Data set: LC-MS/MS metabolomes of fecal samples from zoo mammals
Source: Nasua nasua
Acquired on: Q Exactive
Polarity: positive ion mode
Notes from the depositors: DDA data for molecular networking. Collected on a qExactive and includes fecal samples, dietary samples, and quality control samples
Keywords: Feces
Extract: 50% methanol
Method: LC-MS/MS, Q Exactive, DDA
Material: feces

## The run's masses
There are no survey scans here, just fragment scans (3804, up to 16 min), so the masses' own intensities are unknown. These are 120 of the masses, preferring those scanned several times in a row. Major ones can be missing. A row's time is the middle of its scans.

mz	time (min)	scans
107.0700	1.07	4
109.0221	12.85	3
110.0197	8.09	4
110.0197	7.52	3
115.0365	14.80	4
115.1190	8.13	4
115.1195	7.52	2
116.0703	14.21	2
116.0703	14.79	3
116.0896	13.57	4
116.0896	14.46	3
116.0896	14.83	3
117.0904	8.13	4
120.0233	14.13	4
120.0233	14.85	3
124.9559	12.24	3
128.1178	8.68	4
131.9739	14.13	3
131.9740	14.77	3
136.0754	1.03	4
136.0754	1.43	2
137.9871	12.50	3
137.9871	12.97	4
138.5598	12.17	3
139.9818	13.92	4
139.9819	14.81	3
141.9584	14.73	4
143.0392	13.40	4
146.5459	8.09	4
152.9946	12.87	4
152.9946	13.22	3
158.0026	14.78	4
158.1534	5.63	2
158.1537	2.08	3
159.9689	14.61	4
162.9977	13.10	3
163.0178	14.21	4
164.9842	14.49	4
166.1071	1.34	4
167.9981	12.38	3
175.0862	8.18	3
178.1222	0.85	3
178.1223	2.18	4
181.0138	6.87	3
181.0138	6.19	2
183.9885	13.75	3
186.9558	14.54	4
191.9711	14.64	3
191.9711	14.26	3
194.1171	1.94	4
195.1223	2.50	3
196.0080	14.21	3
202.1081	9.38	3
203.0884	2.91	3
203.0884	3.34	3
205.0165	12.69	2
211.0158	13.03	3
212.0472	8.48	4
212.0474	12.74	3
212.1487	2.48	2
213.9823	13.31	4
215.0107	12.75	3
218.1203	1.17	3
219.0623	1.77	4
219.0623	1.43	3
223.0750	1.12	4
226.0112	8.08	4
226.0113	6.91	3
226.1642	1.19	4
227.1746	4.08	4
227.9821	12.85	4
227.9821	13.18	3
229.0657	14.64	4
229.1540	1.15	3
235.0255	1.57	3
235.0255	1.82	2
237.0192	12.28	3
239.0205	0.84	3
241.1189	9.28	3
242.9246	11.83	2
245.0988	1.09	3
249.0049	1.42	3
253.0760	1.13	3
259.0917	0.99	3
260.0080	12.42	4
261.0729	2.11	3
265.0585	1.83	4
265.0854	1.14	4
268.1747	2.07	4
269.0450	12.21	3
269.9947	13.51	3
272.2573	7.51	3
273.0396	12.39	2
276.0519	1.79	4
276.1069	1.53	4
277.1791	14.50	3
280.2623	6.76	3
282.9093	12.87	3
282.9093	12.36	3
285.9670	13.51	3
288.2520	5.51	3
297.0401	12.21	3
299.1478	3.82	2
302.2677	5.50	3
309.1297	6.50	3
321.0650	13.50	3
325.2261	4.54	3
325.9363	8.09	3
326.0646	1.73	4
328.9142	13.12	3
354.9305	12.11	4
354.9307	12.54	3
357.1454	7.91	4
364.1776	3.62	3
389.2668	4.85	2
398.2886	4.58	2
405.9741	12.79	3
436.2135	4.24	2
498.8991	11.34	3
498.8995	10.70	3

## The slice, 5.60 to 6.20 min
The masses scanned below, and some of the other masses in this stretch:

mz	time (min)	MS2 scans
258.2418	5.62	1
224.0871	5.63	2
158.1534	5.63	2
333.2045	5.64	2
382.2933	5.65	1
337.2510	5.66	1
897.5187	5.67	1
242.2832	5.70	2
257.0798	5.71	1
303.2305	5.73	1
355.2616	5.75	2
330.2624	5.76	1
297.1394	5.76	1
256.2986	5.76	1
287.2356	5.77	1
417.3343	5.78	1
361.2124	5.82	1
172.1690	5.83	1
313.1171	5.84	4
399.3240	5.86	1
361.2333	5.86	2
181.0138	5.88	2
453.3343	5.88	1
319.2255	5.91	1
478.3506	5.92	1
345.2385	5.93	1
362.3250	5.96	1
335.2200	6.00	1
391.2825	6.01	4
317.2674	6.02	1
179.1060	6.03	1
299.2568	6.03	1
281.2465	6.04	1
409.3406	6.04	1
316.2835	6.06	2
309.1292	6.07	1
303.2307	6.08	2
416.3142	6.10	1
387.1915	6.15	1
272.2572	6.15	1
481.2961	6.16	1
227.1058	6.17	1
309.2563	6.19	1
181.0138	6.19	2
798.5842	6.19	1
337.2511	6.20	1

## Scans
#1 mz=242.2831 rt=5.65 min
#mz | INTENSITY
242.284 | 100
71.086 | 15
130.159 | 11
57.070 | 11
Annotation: The ion is C16H36N+.
Annotated peaks: 242.284: precursor; 130.159: C8H20N+; 71.086: C5H11+; 57.070: C4H9+

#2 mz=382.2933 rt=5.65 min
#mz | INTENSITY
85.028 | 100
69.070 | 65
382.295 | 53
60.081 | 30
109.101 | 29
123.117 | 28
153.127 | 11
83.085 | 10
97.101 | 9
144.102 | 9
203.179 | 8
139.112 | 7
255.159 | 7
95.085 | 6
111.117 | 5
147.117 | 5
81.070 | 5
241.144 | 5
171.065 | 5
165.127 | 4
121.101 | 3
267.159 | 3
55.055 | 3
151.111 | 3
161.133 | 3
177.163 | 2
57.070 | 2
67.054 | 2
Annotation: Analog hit: CAR 18:2 | [M+H]+ | delta -42.0470 | -C3H6. (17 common, 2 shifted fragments) Formula C22H39NO4, [M+H]+. Probably C3H6 fewer (shorter chain); the site is not known. The formula is firmer than the structure.
Annotated peaks: 382.295: precursor; 203.179: C15H23+; 161.133: C12H17+; 147.117: C11H15+; 144.102: C7H14NO2+; 123.117: C9H15+; 121.101: C9H13+; 111.117: C8H15+; 109.101: C8H13+; 97.101: C7H13+; 95.085: C7H11+; 85.028: C4H5O2+; 83.085: C6H11+; 81.070: C6H9+; 69.070: C5H9+; 67.054: C5H7+; 60.081: C3H10N+; 57.070: C4H9+; 55.055: C4H7+

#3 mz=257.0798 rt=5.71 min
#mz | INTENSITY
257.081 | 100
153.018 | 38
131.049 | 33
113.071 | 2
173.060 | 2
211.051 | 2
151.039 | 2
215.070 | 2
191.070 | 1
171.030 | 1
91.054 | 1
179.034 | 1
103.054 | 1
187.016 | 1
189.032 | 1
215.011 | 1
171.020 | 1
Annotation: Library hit: Pinocembrin; C15H12O4; [M+H]+; O=C1CC(c2ccccc2)Oc2cc(O)cc(O)c21.
Annotated peaks: 257.081: precursor; 215.070: C13H11O3+; 191.070: C11H11O3+; 179.034: C9H7O4+ (piece *C1CC(=O)c2c(O)cc(O)cc2O1); 173.060: C11H9O2+; 153.018: C7H5O4+; 151.039: C8H7O3+; 131.049: C9H7O+; 103.054: C8H7+

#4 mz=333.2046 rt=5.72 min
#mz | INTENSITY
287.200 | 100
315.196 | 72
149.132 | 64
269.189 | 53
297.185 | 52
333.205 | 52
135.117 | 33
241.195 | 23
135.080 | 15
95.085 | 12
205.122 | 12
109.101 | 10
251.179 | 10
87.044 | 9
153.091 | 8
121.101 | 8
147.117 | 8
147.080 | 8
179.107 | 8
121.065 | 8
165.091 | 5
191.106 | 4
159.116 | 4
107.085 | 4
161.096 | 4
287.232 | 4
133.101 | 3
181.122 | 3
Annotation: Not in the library, but it fragments like Steviol (C=C1CC23CCC4C(C)(C(=O)O)CCCC4(C)C2CCC1(O)C3) offset by +13.9793 = +O -H2. 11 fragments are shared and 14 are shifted. So [M+H]+ of C20H28O4. The formula is firmer than the structure.
Annotated peaks: 333.205: precursor; 315.196: C20H27O3+; 297.185: C20H25O2+; 287.200: C19H27O2+; 269.189: C19H25O+; 241.195: C18H25+; 205.122: C13H17O2+; 191.106: C12H15O2+; 179.107: C11H15O2+; 161.096: C11H13O+; 159.116: C12H15+; 153.091: C9H13O2+; 149.132: C11H17+; 147.117: C11H15+; 147.080: C10H11O+; 135.117: C10H15+; 135.080: C9H11O+; 133.101: C10H13+; 121.101: C9H13+; 121.065: C8H9O+; 109.101: C8H13+; 107.085: C8H11+; 95.085: C7H11+

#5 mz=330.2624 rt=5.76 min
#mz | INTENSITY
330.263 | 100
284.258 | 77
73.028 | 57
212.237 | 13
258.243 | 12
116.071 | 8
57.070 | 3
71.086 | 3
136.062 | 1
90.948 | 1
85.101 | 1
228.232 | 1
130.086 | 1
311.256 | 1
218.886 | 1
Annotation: The ion is C18H36NO4+. Likely class: Carboxylic acids and derivatives.
Annotated peaks: 330.263: precursor; 284.258: C17H34NO2+; 258.243: C15H32NO2+; 212.237: C14H30N+; 116.071: C5H10NO2+; 73.028: C3H5O2+

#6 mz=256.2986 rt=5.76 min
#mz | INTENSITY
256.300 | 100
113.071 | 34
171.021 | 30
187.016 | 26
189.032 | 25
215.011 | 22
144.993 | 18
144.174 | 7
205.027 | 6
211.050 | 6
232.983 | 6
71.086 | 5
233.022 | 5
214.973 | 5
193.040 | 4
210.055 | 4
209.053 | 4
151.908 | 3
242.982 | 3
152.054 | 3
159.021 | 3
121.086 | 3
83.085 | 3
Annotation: Low-mass fragments fit 144.174 C9H22N+, 71.086 C5H11+. No confident formula. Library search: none.

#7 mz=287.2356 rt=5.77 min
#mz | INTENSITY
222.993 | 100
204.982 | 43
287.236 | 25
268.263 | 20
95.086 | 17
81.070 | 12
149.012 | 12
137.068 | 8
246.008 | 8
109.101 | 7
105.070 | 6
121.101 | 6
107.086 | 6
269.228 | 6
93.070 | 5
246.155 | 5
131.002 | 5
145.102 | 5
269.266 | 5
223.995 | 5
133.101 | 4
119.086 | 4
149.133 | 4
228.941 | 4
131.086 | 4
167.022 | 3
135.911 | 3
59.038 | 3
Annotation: Ion formula probably C20H31O+. Some main peaks are unassigned, so the spectrum may be mixed.

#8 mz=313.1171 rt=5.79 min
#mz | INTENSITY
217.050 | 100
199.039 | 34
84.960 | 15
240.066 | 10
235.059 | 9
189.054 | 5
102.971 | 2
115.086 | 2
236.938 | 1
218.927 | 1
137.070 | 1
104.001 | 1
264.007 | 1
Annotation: Best formula C17H16N2O4 as [M+H]+; not identified further.
Annotated peaks: 240.066: C14H10NO3+; 217.050: C12H9O4+; 199.039: C12H7O3+; 189.054: C11H9O3+

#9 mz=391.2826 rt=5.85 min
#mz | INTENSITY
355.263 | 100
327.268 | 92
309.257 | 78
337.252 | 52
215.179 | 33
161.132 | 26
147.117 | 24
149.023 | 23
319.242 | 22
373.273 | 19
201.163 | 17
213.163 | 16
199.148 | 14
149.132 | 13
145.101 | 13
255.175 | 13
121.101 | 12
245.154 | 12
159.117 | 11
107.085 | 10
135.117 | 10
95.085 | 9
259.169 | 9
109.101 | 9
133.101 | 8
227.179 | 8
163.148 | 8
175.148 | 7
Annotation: [M+H]+, C24H38O4, CC(CCC(=O)O)C1CCC2C3CCC4CC(O)CCC4(C)C3CC(=O)C12C, 12-Ketolithocholic acid [level 2].
Annotated peaks: 373.273: C24H37O3+; 355.263: C24H35O2+; 337.252: C24H33O+; 327.268: C23H35O+; 319.242: C24H31+; 309.257: C23H33+; 259.169: C17H23O2+; 245.154: C16H21O2+; 227.179: C17H23+; 215.179: C16H23+; 213.163: C16H21+; 201.163: C15H21+; 199.148: C15H19+; 175.148: C13H19+; 163.148: C12H19+; 161.132: C12H17+; 159.117: C12H15+; 149.132: C11H17+; 147.117: C11H15+; 145.101: C11H13+; 135.117: C10H15+; 133.101: C10H13+; 121.101: C9H13+; 109.101: C8H13+; 107.085: C8H11+; 95.085: C7H11+

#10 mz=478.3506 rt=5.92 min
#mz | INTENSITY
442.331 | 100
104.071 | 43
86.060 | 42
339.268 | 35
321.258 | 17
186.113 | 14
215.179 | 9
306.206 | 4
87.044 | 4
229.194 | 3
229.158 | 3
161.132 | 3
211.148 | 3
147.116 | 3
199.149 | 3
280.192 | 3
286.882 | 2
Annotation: Likely formula C28H47NO5 ([M+H]+, ion C28H48NO5+). Likely class: Steroids and steroid derivatives.
Chance of each structure for C28H47NO5 [M+H]+: CC(CCC(=O)NCCCC(=O)O)C1CCC2C3CCC4CC(O)CCC4(C)C3CC(O)C12C (in silico), p=0.12; not listed, p=0.88
Annotated peaks: 442.331: C28H44NO3+; 215.179: C16H23+; 186.113: C9H16NO3+; 104.071: C4H10NO2+; 86.060: C4H8NO+

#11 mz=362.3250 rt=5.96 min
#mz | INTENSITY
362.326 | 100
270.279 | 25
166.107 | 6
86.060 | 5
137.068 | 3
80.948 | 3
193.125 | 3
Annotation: Ion formula probably C20H44NO4+.
Chance of each structure for C20H43NO4 [M+H]+: 3-[2,3-dihydroxypropyl(tetradecyl)amino]propane-1,2-diol, CCCCCCCCCCCCCCN(CC(O)CO)CC(O)CO, p=0.22; CC(C)CCCCCCCCCCCN(CC(O)CO)CC(O)CO, p=0.13; not listed, p=0.65
Annotated peaks: 362.326: precursor; 270.279: C17H36NO+; 166.107: C6H16NO4+; 86.060: C4H8NO+

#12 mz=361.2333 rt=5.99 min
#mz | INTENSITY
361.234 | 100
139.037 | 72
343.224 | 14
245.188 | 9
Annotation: Likely formula C20H34O4 ([M+Na]+, ion C20H34NaO4+).
Annotated peaks: 361.234: precursor; 343.224: C20H32NaO3+; 245.188: C15H26NaO+; 139.037: C5H8NaO3+

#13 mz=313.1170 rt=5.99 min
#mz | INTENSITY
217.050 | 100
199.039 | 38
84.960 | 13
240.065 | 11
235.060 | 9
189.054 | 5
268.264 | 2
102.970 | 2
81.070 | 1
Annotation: Formula only (level 4): C17H16N2O4, [M+H]+.
Annotated peaks: 240.065: C14H10NO3+; 217.050: C12H9O4+; 199.039: C12H7O3+; 189.054: C11H9O3+

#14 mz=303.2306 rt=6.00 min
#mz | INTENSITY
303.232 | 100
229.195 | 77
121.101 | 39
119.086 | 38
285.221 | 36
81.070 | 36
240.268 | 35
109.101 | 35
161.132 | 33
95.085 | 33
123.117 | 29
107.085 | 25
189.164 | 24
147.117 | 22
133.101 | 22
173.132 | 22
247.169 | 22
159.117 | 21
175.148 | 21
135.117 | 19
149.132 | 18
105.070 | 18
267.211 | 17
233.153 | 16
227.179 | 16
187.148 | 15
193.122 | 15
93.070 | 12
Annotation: The ion is C20H31O2+.
Annotated peaks: 303.232: precursor; 285.221: C20H29O+; 267.211: C20H27+; 247.169: C16H23O2+; 233.153: C15H21O2+; 229.195: C17H25+; 227.179: C17H23+; 193.122: C12H17O2+; 189.164: C14H21+; 187.148: C14H19+; 175.148: C13H19+; 173.132: C13H17+; 161.132: C12H17+; 159.117: C12H15+; 149.132: C11H17+; 147.117: C11H15+; 135.117: C10H15+; 133.101: C10H13+; 123.117: C9H15+; 121.101: C9H13+; 119.086: C9H11+; 109.101: C8H13+; 107.085: C8H11+; 105.070: C8H9+; 95.085: C7H11+; 93.070: C7H9+; 81.070: C6H9+

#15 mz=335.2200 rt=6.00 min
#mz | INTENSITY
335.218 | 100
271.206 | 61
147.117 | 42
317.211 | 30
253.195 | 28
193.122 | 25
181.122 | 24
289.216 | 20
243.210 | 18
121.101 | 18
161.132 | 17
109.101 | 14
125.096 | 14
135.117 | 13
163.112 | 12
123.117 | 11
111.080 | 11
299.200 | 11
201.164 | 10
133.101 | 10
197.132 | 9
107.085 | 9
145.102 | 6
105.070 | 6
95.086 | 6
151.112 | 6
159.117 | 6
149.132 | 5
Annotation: C20H30O4, [M+H]+: C=CC1(C)CC(O)C2(CCC3C(C)(C(=O)O)CCCC3(C)C2=O)C1 or an isomer (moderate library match).
Annotated peaks: 335.218: precursor; 317.211: C20H29O3+; 299.200: C20H27O2+; 289.216: C19H29O2+; 271.206: C19H27O+; 253.195: C19H25+; 243.210: C18H27+; 201.164: C15H21+; 193.122: C12H17O2+; 163.112: C11H15O+; 161.132: C12H17+; 159.117: C12H15+; 151.112: C10H15O+; 149.132: C11H17+; 147.117: C11H15+; 145.102: C11H13+; 135.117: C10H15+; 133.101: C10H13+; 125.096: C8H13O+; 123.117: C9H15+; 121.101: C9H13+; 109.101: C8H13+; 107.085: C8H11+; 105.070: C8H9+

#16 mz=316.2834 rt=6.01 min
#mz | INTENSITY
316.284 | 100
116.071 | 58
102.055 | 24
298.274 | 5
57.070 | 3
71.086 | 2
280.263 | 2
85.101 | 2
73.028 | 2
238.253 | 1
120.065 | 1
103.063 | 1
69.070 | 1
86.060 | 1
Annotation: The ion is C18H38NO3+.
Annotated peaks: 316.284: precursor; 298.274: C18H36NO2+; 116.071: C5H10NO2+; 102.055: C4H8NO2+; 57.070: C4H9+

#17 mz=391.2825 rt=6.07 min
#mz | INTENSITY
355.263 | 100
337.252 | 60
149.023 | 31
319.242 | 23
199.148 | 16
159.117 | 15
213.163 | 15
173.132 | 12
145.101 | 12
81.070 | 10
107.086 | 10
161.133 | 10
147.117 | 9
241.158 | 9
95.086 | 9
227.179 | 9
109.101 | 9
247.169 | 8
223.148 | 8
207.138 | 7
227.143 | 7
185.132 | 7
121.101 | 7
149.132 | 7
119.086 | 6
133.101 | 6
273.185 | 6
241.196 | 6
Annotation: The ion is C24H39O4+.
Annotated peaks: 355.263: C24H35O2+; 337.252: C24H33O+; 319.242: C24H31+; 273.185: C18H25O2+; 247.169: C16H23O2+; 241.196: C18H25+; 227.179: C17H23+; 213.163: C16H21+; 207.138: C13H19O2+; 199.148: C15H19+; 185.132: C14H17+; 173.132: C13H17+; 161.133: C12H17+; 159.117: C12H15+; 149.132: C11H17+; 149.023: C8H5O3+; 147.117: C11H15+; 145.101: C11H13+; 133.101: C10H13+; 121.101: C9H13+; 119.086: C9H11+; 109.101: C8H13+; 107.086: C8H11+; 95.086: C7H11+; 81.070: C6H9+

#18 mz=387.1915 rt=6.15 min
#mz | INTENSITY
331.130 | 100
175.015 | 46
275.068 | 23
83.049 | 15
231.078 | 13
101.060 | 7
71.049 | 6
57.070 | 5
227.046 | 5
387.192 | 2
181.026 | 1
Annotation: Ion formula probably C21H27N2O5+.
Annotated peaks: 387.192: precursor; 331.130: C17H19N2O5+; 101.060: C5H9O2+; 83.049: C5H7O+; 71.049: C4H7O+; 57.070: C4H9+

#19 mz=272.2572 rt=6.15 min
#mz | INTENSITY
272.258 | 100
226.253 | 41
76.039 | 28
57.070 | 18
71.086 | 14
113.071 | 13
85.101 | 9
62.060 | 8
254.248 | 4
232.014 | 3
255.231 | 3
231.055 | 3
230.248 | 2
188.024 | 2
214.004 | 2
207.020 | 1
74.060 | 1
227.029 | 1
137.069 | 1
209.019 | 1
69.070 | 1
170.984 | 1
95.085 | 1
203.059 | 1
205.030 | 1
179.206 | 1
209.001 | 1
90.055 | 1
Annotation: Tentatively 2-(tetradecylamino)acetic acid, CCCCCCCCCCCCCCNCC(=O)O or a related isomer (C16H33NO2, [M+H]+).
Annotated peaks: 272.258: precursor; 255.231: C16H31O2+; 254.248: C16H32NO+; 230.248: C14H32NO+; 226.253: C15H32N+; 85.101: C6H13+; 76.039: C2H6NO2+; 71.086: C5H11+; 62.060: C2H8NO+; 57.070: C4H9+

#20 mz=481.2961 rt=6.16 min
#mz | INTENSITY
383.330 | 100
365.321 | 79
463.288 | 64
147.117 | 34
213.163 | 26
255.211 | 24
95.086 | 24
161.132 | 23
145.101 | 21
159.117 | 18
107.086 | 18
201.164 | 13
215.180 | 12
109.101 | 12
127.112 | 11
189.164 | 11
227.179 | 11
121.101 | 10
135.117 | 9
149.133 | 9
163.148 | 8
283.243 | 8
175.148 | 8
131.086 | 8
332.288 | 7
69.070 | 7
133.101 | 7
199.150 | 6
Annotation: Likely formula C27H48O7S ([M+H-2H2O]+, ion C27H45O5S+).
Chance of each structure for C27H48O7S [M+H-2H2O]+: CC(CCCC(C)C1CCC2C3C(O)CC4CC(O)CCC4(C)C3CC(O)C12C)COS(=O)(=O)O (in silico), p=0.10; not listed, p=0.90
Annotated peaks: 463.288: C27H43O4S+; 383.330: C27H43O+; 255.211: C19H27+; 227.179: C17H23+; 215.180: C16H23+; 213.163: C16H21+; 201.164: C15H21+; 189.164: C14H21+; 175.148: C13H19+; 163.148: C12H19+; 161.132: C12H17+; 159.117: C12H15+; 149.133: C11H17+; 147.117: C11H15+; 145.101: C11H13+; 135.117: C10H15+; 133.101: C10H13+; 131.086: C10H11+; 127.112: C8H15O+; 121.101: C9H13+; 109.101: C8H13+; 107.086: C8H11+; 95.086: C7H11+; 69.070: C5H9+

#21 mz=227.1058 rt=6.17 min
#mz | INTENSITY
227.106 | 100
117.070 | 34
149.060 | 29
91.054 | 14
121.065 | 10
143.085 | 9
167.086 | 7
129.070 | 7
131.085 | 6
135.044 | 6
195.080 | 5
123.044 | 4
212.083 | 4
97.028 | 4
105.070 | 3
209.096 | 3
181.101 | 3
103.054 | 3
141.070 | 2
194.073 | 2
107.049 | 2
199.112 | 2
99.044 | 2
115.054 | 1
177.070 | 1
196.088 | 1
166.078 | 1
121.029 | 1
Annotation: [M+H]+ of C15H14O2; best candidate, uncertain: Pinosylvin methyl ether, COc1cc(O)cc(C=Cc2ccccc2)c1.
Chance of each structure for C15H14O2 [M+H]+: Pinosylvin methyl ether, COc1cc(O)cc(C=Cc2ccccc2)c1, p=0.51; C=C1C(OC)=CC(=O)C1C=Cc1ccccc1, p=0.04; 5-methoxy-2-[(E)-2-phenylethenyl]phenol, COc1ccc(C=Cc2ccccc2)c(O)c1, p=0.03; not listed, p=0.42
Annotated peaks: 227.106: precursor; 212.083: C14H12O2+•; 209.096: C15H13O+; 199.112: C14H15O+; 195.080: C14H11O+; 181.101: C14H13+; 167.086: C13H11+; 149.060: C9H9O2+; 143.085: C11H11+; 141.070: C11H9+; 135.044: C8H7O2+; 131.085: C10H11+; 129.070: C10H9+; 123.044: C7H7O2+; 121.065: C8H9O+; 117.070: C9H9+; 107.049: C7H7O+; 105.070: C8H9+; 103.054: C8H7+; 99.044: C5H7O2+; 97.028: C5H5O2+; 91.054: C7H7+

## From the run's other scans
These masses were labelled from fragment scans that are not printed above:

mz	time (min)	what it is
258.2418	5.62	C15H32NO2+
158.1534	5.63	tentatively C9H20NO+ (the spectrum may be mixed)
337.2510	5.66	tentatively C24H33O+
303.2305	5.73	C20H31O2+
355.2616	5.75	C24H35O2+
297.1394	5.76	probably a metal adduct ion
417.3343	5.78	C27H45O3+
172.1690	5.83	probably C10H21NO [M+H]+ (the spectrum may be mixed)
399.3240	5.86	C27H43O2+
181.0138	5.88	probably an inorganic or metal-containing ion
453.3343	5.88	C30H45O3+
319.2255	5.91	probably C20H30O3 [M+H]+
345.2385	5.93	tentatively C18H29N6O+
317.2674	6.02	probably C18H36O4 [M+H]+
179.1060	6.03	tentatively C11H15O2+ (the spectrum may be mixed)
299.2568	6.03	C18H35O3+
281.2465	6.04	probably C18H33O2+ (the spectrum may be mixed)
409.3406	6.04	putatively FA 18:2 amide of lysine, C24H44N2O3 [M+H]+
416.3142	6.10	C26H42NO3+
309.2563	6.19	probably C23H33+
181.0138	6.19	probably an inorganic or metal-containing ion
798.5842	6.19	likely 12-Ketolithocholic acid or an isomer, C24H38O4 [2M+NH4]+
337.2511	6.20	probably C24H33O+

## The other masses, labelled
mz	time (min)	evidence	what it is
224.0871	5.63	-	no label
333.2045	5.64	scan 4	probably C20H28O4 [M+H]+
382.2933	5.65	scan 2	probably C22H39NO4 [M+H]+
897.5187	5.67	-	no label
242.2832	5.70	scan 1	C16H36N+
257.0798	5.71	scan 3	putatively Pinocembrin, C15H12O4 [M+H]+
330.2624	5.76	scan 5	C18H36NO4+
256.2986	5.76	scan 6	no label
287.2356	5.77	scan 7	tentatively C20H31O+ (the spectrum may be mixed)
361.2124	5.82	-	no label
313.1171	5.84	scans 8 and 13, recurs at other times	probably C17H16N2O4 [M+H]+ (perhaps background, or a peak's tail)
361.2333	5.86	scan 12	probably C20H34O4 [M+Na]+
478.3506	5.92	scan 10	probably C28H47NO5 [M+H]+
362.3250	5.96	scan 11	tentatively C20H44NO4+
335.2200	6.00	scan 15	tentatively C=CC1(C)CC(O)C2(CCC3C(C)(C(=O)O)CCCC3(C)C2=O)C1 or an isomer, C20H30O4 [M+H]+
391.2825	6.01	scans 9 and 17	putatively 12-Ketolithocholic acid, C24H38O4 [M+H]+
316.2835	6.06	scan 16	C18H38NO3+
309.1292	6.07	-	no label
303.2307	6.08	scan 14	C20H31O2+
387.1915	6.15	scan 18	tentatively C21H27N2O5+
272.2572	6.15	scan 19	tentatively 2-(tetradecylamino)acetic acid or an isomer, C16H33NO2 [M+H]+
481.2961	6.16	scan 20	probably C27H48O7S [M+H-2H2O]+
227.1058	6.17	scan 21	tentatively Pinosylvin methyl ether, C15H14O2 [M+H]+